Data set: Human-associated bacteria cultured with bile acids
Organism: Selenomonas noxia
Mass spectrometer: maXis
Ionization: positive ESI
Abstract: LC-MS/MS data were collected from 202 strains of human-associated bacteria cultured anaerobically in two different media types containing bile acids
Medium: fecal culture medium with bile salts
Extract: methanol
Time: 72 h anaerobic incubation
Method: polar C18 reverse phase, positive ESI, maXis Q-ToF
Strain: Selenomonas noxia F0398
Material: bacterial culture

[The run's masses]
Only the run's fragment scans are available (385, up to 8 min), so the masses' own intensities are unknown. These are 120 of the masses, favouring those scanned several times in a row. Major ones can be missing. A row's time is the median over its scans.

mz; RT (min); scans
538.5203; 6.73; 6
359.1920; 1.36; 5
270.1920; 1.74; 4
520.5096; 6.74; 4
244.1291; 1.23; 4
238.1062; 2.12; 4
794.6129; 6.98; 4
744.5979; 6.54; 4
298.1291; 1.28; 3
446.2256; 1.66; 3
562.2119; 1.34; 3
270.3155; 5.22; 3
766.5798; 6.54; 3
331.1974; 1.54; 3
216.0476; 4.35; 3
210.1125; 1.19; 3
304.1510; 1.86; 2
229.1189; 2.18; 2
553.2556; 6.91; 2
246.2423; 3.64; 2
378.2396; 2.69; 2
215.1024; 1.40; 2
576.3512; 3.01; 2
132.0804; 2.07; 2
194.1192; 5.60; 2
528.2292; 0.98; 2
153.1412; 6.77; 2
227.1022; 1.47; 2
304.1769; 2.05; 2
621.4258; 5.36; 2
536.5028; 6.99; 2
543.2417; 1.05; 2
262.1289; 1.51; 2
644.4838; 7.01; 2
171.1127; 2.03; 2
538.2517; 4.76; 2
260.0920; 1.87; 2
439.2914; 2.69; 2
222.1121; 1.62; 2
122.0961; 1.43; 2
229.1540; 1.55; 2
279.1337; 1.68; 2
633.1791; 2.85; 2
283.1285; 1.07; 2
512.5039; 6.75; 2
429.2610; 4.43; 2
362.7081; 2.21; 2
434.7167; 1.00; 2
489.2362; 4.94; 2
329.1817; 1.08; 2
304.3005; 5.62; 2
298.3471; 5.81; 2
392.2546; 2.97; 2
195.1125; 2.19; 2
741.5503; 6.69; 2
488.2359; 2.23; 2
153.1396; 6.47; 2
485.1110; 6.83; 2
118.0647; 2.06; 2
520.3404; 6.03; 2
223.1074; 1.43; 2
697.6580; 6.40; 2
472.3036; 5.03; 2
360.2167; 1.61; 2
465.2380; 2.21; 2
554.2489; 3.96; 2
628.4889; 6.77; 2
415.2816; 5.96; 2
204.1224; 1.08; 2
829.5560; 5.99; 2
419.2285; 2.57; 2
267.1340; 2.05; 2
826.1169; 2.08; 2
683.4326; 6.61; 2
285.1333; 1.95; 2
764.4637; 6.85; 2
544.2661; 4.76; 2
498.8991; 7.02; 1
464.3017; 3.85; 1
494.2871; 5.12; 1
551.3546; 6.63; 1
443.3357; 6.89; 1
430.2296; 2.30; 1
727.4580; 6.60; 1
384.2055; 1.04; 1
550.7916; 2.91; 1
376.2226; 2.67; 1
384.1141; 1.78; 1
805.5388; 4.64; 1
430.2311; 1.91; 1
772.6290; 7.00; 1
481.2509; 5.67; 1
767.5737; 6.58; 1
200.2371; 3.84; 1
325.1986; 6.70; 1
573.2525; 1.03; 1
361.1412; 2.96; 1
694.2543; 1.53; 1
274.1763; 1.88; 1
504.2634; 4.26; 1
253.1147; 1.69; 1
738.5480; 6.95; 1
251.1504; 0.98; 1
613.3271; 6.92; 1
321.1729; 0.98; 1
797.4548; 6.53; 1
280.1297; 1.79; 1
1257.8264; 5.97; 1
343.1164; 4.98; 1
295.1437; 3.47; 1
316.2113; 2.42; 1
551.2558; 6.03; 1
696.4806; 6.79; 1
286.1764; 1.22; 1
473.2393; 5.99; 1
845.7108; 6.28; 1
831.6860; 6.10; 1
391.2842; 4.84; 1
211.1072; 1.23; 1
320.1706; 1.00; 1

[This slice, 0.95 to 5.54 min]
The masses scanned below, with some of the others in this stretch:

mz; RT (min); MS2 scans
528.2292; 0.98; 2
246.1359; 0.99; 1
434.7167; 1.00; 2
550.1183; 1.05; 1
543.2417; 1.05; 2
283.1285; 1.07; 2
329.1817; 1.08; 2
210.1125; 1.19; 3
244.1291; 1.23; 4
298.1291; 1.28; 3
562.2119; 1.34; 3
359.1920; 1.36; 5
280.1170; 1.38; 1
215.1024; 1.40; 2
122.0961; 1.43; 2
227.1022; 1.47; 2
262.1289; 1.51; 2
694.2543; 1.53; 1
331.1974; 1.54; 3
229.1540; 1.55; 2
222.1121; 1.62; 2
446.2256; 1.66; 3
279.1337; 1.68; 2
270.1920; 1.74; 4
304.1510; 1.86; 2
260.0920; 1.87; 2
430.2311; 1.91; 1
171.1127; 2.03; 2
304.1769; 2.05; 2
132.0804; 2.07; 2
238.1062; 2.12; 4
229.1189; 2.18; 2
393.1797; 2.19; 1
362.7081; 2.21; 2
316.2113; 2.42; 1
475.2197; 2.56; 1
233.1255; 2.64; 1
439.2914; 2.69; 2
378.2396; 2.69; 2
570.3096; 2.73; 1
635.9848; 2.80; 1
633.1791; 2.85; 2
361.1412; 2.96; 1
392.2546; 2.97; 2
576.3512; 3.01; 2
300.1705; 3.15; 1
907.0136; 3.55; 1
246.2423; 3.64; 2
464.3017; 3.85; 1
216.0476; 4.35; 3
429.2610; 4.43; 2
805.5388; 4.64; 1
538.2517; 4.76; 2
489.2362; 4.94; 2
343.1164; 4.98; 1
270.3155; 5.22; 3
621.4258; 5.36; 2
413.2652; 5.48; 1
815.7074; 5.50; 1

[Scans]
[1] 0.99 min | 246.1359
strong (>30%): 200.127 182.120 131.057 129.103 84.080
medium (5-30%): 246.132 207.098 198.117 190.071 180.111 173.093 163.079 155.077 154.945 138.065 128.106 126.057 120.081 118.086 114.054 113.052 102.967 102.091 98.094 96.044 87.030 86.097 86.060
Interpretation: Precursor loses CH2O2 + H2O to 182.120. Low-mass fragments fit 86.097 C5H12N+, 86.060 C4H8NO+, 84.080 C5H10N+. Often a marker: 84.080 (lysine or pipecolate immonium); isomers are possible.

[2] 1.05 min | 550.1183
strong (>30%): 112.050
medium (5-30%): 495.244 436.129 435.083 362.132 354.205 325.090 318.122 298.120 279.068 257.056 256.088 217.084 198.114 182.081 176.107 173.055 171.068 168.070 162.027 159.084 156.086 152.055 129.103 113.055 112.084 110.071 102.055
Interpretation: Likely formula C18H24N5O13P ([M+H]+, ion C18H25N5O13P+). This scan alone may not settle the call.
Peak formulas, by exact mass:
  102.055 = C4H8NO2+
  110.071 = C5H8N3+
  112.050 = C4H6N3O+
  129.103 = C6H13N2O+
  173.055 = C6H9N2O4+
  176.107 = C11H14NO+
Possible structures for C18H24N5O13P [M+H]+ (probability):
  Nc1ccn(C2OC(CO)C(OP(=O)(O)OCC3OC(n4ccc(=O)[nH]c4=O)C(O)C3O)C2O)c(=O)n1 (0.25)
  Nc1ccn(C2OC(COP(=O)(O)OC3C(CO)OC(n4ccc(=O)[nH]c4=O)C3O)C(O)C2O)c(=O)n1 (0.17)
  Nc1ccn(C2OC(COP(=O)(O)OC3C(O)C(CO)OC3n3ccc(=O)[nH]c3=O)C(O)C2O)c(=O)n1 (0.06)
  Nc1ccn(C2OC(CO)C(OP(=O)(O)C(O)C3OC(n4ccc(=O)[nH]c4=O)C(O)C3O)C2O)c(=O)n1 (0.03)
  Nc1ccn(C2OC(CO)C(C(OP(=O)(O)O)C3OC(n4ccc(=O)[nH]c4=O)C(O)C3O)C2O)c(=O)n1 (0.03)
  other (0.46)

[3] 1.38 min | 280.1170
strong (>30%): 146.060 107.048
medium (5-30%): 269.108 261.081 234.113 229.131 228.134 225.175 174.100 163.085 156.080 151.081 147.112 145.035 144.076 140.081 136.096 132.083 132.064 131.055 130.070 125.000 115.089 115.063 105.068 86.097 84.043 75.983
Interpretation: Likely formula C14H17NO5 ([M+H]+, ion C14H18NO5+). Much of the strong signal is not assigned to this ion.

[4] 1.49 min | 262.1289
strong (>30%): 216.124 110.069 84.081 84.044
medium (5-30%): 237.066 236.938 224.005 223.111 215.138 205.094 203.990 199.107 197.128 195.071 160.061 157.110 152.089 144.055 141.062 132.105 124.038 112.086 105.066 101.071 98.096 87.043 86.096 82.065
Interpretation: Likely formula C11H19NO6 ([M+H]+, ion C11H20NO6+). This scan alone may not settle the call.
Peak formulas, by exact mass:
  82.065 = C5H8N+
  84.044 = C4H6NO+
  84.081 = C5H10N+
  86.096 = C5H12N+
  87.043 = C4H7O2+
  98.096 = C6H12N+
  124.038 = C6H6NO2+
  160.061 = C6H10NO4+
  216.124 = C10H18NO4+ (CH2O2 lost)
Possible structures for C11H19NO6 [M+H]+ (probability):
  Leucinopine, CC(C)CC(NC(CCC(=O)O)C(=O)O)C(=O)O (0.12)
  COC(=O)CCC(NC(=O)OC(C)(C)C)C(=O)O (0.04)
  other (0.84)

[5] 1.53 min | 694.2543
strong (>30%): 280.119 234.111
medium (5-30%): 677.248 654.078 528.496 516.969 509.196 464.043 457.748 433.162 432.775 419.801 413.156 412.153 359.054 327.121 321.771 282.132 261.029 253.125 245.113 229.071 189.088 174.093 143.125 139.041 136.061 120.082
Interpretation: Ion formula probably C29H44NO18+. This scan alone may not settle the call.
Peak formulas, by exact mass:
  229.071 = C10H13O6+
  234.111 = C13H16NO3+
  280.119 = C14H18NO5+
  282.132 = C14H20NO5+
  327.121 = C19H19O5+
  359.054 = C21H11O6+

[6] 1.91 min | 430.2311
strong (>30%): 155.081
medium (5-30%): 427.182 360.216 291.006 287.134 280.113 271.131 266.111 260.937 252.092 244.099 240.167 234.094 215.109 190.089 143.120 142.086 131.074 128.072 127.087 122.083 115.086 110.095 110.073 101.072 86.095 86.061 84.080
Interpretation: Low-mass fragments fit 115.086 C5H11N2O+, 101.072 C4H9N2O+, 86.061 C4H8NO+, 84.080 C5H10N+. Often a marker: 84.080 (lysine or pipecolate immonium); isomers are possible.

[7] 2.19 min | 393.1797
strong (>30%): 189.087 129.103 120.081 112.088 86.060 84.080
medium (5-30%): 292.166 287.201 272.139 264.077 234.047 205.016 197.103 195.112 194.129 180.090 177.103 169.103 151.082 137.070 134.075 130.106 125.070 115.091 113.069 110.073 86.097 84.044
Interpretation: Ion formula probably C18H25N4O6+. This scan alone may not settle the call.
Peak formulas, by exact mass:
  84.044 = C4H6NO+
  84.080 = C5H10N+
  86.060 = C4H8NO+
  86.097 = C5H12N+
  112.088 = C5H10N3+
  120.081 = C8H10N+
  125.070 = C6H9N2O+
  129.103 = C6H13N2O+
  137.070 = C7H9N2O+
  177.103 = C10H13N2O+
  189.087 = C7H13N2O4+
  194.129 = C10H16N3O+
  195.112 = C10H15N2O2+
  264.077 = C15H10N3O2+
  272.139 = C15H18N3O2+
  292.166 = C15H22N3O3+

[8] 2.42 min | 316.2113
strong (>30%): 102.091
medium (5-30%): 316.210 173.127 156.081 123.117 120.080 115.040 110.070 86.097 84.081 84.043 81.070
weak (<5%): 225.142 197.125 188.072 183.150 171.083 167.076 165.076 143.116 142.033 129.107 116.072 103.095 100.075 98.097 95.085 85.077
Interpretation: Likely formula C16H29NO5 ([M+H]+, ion C16H30NO5+). This scan alone may not settle the call.
Peak formulas, by exact mass:
  81.070 = C6H9+
  84.043 = C4H6NO+
  84.081 = C5H10N+
  86.097 = C5H12N+
  95.085 = C7H11+
  98.097 = C6H12N+
  102.091 = C5H12NO+
  115.040 = C5H7O3+
  120.080 = C8H10N+
  123.117 = C9H15+
  156.081 = C11H10N+
  165.076 = C6H13O5+
  316.210 = C16H30NO5+ (precursor)
Possible structures for C16H29NO5 [M+H]+ (probability):
  COC(=O)CCC(=O)OCCN1C(C)(C)CC(O)CC1(C)C (0.29)
  other (0.71)

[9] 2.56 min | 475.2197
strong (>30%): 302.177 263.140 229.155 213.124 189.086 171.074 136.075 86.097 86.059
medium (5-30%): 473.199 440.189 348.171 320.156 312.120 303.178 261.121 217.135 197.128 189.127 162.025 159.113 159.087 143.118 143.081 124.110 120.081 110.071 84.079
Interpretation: Likely formula C20H34N4O7S ([M+H]+, ion C20H35N4O7S+). This scan alone may not settle the call.
Peak formulas, by exact mass:
  86.059 = C4H8NO+
  86.097 = C5H12N+
  110.071 = C5H8N3+
  120.081 = C8H10N+
  136.075 = C8H10NO+
  143.081 = C6H11N2O2+
  143.118 = C7H15N2O+
  159.087 = C5H11N4O2+
  159.113 = C7H15N2O2+
  189.086 = C7H13N2O4+
  189.127 = C13H17O+
  197.128 = C10H17N2O2+
  213.124 = C10H17N2O3+
  229.155 = C11H21N2O3+
  263.140 = C14H19N2O3+
Possible structures for C20H34N4O7S [M+H]+ (probability):
  CCC(C)C(NC(=O)C1CCCN1C(=O)C(CCSC)NC(=O)C(N)CC(=O)O)C(=O)O (in silico) (0.08)
  CSCCC(NC(=O)C(N)CC(=O)O)C(=O)N1CCCC1C(=O)NC(CC(C)C)C(=O)O (in silico) (0.03)
  other (0.89)

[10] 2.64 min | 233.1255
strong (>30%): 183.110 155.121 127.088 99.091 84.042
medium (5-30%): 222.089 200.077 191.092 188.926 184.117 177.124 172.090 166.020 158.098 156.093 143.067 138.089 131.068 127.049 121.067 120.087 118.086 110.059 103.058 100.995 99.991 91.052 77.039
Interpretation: Ion formula probably C11H18N2NaO2+. This ion alone may not settle the call.

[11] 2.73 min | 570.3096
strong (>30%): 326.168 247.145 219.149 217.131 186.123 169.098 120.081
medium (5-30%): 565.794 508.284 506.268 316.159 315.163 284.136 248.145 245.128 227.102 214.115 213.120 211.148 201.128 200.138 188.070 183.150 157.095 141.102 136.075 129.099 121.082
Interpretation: Low-mass fragments fit 120.081 C8H10N+. Often a marker: 120.081 (phenylalanine immonium); isomers are possible.

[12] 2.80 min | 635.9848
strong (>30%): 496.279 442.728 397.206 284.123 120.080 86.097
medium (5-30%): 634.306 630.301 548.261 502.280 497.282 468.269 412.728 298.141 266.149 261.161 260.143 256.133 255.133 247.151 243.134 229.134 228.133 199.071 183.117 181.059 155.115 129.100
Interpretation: Low-mass fragments fit 86.097 C5H12N+. Often a marker: 86.097 (leucine or isoleucine immonium); isomers are possible.

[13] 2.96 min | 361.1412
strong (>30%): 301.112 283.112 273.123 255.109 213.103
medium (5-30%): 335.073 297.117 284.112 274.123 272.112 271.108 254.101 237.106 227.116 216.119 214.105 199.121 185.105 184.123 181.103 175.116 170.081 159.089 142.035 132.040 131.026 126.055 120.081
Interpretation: Ion formula probably C18H21N2O6+. This scan alone may not settle the call.
Peak formulas, by exact mass:
  120.081 = C8H10N+
  126.055 = C6H8NO2+
  142.035 = C2H8NO6+
  170.081 = C8H12NO3+
  199.121 = C13H15N2+
  213.103 = C13H13N2O+
  227.116 = C14H15N2O+
  254.101 = C12H16NO5+
  271.108 = C15H15N2O3+ (C3H6O3 lost)
  272.112 = C12H18NO6+ (C6H3N lost)
  273.123 = C15H17N2O3+ (C3H4O3 lost)
  284.112 = C13H18NO6+ (C5H3N lost)

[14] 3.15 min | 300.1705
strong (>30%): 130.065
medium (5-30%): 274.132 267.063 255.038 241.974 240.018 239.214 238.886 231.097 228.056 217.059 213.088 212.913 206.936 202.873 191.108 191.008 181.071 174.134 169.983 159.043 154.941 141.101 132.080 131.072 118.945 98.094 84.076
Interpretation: Likely formula C17H21N3O2 ([M+H]+, ion C17H22N3O2+).
Peak formulas, by exact mass:
  130.065 = C9H8N+
  132.080 = C9H10N+
  141.101 = C7H13N2O+
  159.043 = C10H7O2+

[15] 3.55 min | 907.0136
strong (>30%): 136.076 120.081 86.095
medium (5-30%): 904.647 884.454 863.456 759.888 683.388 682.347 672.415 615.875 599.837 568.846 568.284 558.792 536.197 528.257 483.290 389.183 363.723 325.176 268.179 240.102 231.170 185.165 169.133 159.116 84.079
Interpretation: Low-mass fragments fit 120.081 C8H10N+, 86.095 C5H12N+, 84.079 C5H10N+. Often a marker: 120.081 (phenylalanine immonium), 86.095 (leucine or isoleucine immonium), 84.079 (lysine or pipecolate immonium); isomers are possible.

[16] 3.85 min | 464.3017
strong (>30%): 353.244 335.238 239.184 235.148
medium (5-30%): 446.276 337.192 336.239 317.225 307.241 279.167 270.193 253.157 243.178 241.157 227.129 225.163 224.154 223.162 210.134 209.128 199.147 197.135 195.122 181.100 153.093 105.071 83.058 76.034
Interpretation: Ion formula probably C26H42NO6+. Likely class: Steroids and steroid derivatives.
Peak formulas, by exact mass:
  105.071 = C8H9+
  181.100 = C14H13+
  195.122 = C8H19O5+
  199.147 = C15H19+
  210.134 = C8H20NO5+
  225.163 = C17H21+
  227.129 = C12H19O4+
  235.148 = C18H19+
  241.157 = C17H21O+
  253.157 = C18H21O+
  307.241 = C23H31+
  317.225 = C24H29+
  335.238 = C24H31O+
  353.244 = C24H33O2+
Possible structures for C26H41NO6 [M+H]+ (probability):
  7-oxo-glycodeoxycholate, CC(CCC(=O)NCC(=O)O)C1CCC2C3C(=O)CC4CC(O)CCC4(C)C3CC(O)C12C (0.16)
  other (0.84)

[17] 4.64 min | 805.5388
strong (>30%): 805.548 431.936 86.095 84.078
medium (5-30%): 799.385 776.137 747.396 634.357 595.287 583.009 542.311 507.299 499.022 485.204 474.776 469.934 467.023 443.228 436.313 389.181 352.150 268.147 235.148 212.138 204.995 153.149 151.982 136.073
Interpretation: Low-mass fragments fit 86.095 C5H12N+. Often a marker: 86.095 (leucine or isoleucine immonium); isomers are possible.

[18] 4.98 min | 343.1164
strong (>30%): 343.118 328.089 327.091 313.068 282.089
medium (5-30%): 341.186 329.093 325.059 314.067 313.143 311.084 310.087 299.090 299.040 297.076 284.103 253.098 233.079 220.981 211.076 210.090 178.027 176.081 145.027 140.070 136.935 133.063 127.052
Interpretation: Likely formula C19H18O6 ([M+H]+, ion C19H19O6+).

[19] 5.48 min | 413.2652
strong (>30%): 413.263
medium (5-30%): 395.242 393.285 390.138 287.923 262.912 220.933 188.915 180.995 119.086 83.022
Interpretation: Ion formula probably C24H38NaO4+. This scan alone may not settle the call.

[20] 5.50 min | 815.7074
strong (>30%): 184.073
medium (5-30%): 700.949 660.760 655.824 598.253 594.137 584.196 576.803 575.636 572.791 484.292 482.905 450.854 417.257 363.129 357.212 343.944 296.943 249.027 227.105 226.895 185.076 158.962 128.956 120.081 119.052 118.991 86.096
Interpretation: Low-mass fragments fit 120.081 C8H10N+, 86.096 C5H12N+.

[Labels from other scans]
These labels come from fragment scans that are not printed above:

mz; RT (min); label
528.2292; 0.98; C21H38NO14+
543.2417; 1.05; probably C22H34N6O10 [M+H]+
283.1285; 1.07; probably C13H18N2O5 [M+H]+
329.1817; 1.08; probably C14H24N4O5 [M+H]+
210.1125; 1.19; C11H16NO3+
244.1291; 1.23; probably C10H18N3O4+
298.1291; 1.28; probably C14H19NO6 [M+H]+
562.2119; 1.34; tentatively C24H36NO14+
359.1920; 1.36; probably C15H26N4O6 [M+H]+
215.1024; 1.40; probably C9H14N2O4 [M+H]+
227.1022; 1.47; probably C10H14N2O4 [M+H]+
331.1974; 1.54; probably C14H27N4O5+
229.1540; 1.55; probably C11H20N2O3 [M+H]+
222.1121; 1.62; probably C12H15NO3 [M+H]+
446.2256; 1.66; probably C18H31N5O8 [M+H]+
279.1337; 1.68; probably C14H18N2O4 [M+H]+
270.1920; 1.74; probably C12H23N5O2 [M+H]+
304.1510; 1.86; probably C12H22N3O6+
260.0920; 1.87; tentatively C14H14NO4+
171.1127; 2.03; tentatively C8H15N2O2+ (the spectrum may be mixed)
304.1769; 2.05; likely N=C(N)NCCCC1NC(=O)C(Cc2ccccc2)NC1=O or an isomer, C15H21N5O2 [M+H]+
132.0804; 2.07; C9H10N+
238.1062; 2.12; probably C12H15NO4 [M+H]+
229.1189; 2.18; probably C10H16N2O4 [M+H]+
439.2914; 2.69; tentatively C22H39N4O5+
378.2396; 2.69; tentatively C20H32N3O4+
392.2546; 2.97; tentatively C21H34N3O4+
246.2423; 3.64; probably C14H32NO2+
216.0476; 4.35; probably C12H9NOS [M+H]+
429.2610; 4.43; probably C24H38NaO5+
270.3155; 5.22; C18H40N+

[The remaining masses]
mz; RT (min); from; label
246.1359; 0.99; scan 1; unassigned
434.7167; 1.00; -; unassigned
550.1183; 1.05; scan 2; probably C18H24N5O13P [M+H]+
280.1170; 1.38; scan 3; probably C14H17NO5 [M+H]+ (the spectrum may be mixed)
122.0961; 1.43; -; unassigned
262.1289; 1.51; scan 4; probably C11H19NO6 [M+H]+
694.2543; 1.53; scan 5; tentatively C29H44NO18+
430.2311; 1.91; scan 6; unassigned
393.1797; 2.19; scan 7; tentatively C18H25N4O6+
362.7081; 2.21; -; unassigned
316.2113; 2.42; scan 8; probably C16H29NO5 [M+H]+
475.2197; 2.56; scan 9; probably C20H34N4O7S [M+H]+
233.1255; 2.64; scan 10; tentatively C11H18N2NaO2+
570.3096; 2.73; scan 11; unassigned
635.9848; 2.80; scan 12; unassigned
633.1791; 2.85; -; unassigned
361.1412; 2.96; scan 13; tentatively C18H21N2O6+
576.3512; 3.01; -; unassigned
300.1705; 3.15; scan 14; probably C17H21N3O2 [M+H]+
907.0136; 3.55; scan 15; unassigned
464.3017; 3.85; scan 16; tentatively C26H42NO6+
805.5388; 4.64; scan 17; unassigned
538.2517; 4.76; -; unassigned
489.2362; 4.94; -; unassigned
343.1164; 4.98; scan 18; probably C19H18O6 [M+H]+
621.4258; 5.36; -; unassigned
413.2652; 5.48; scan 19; tentatively C24H38NaO4+
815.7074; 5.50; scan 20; unassigned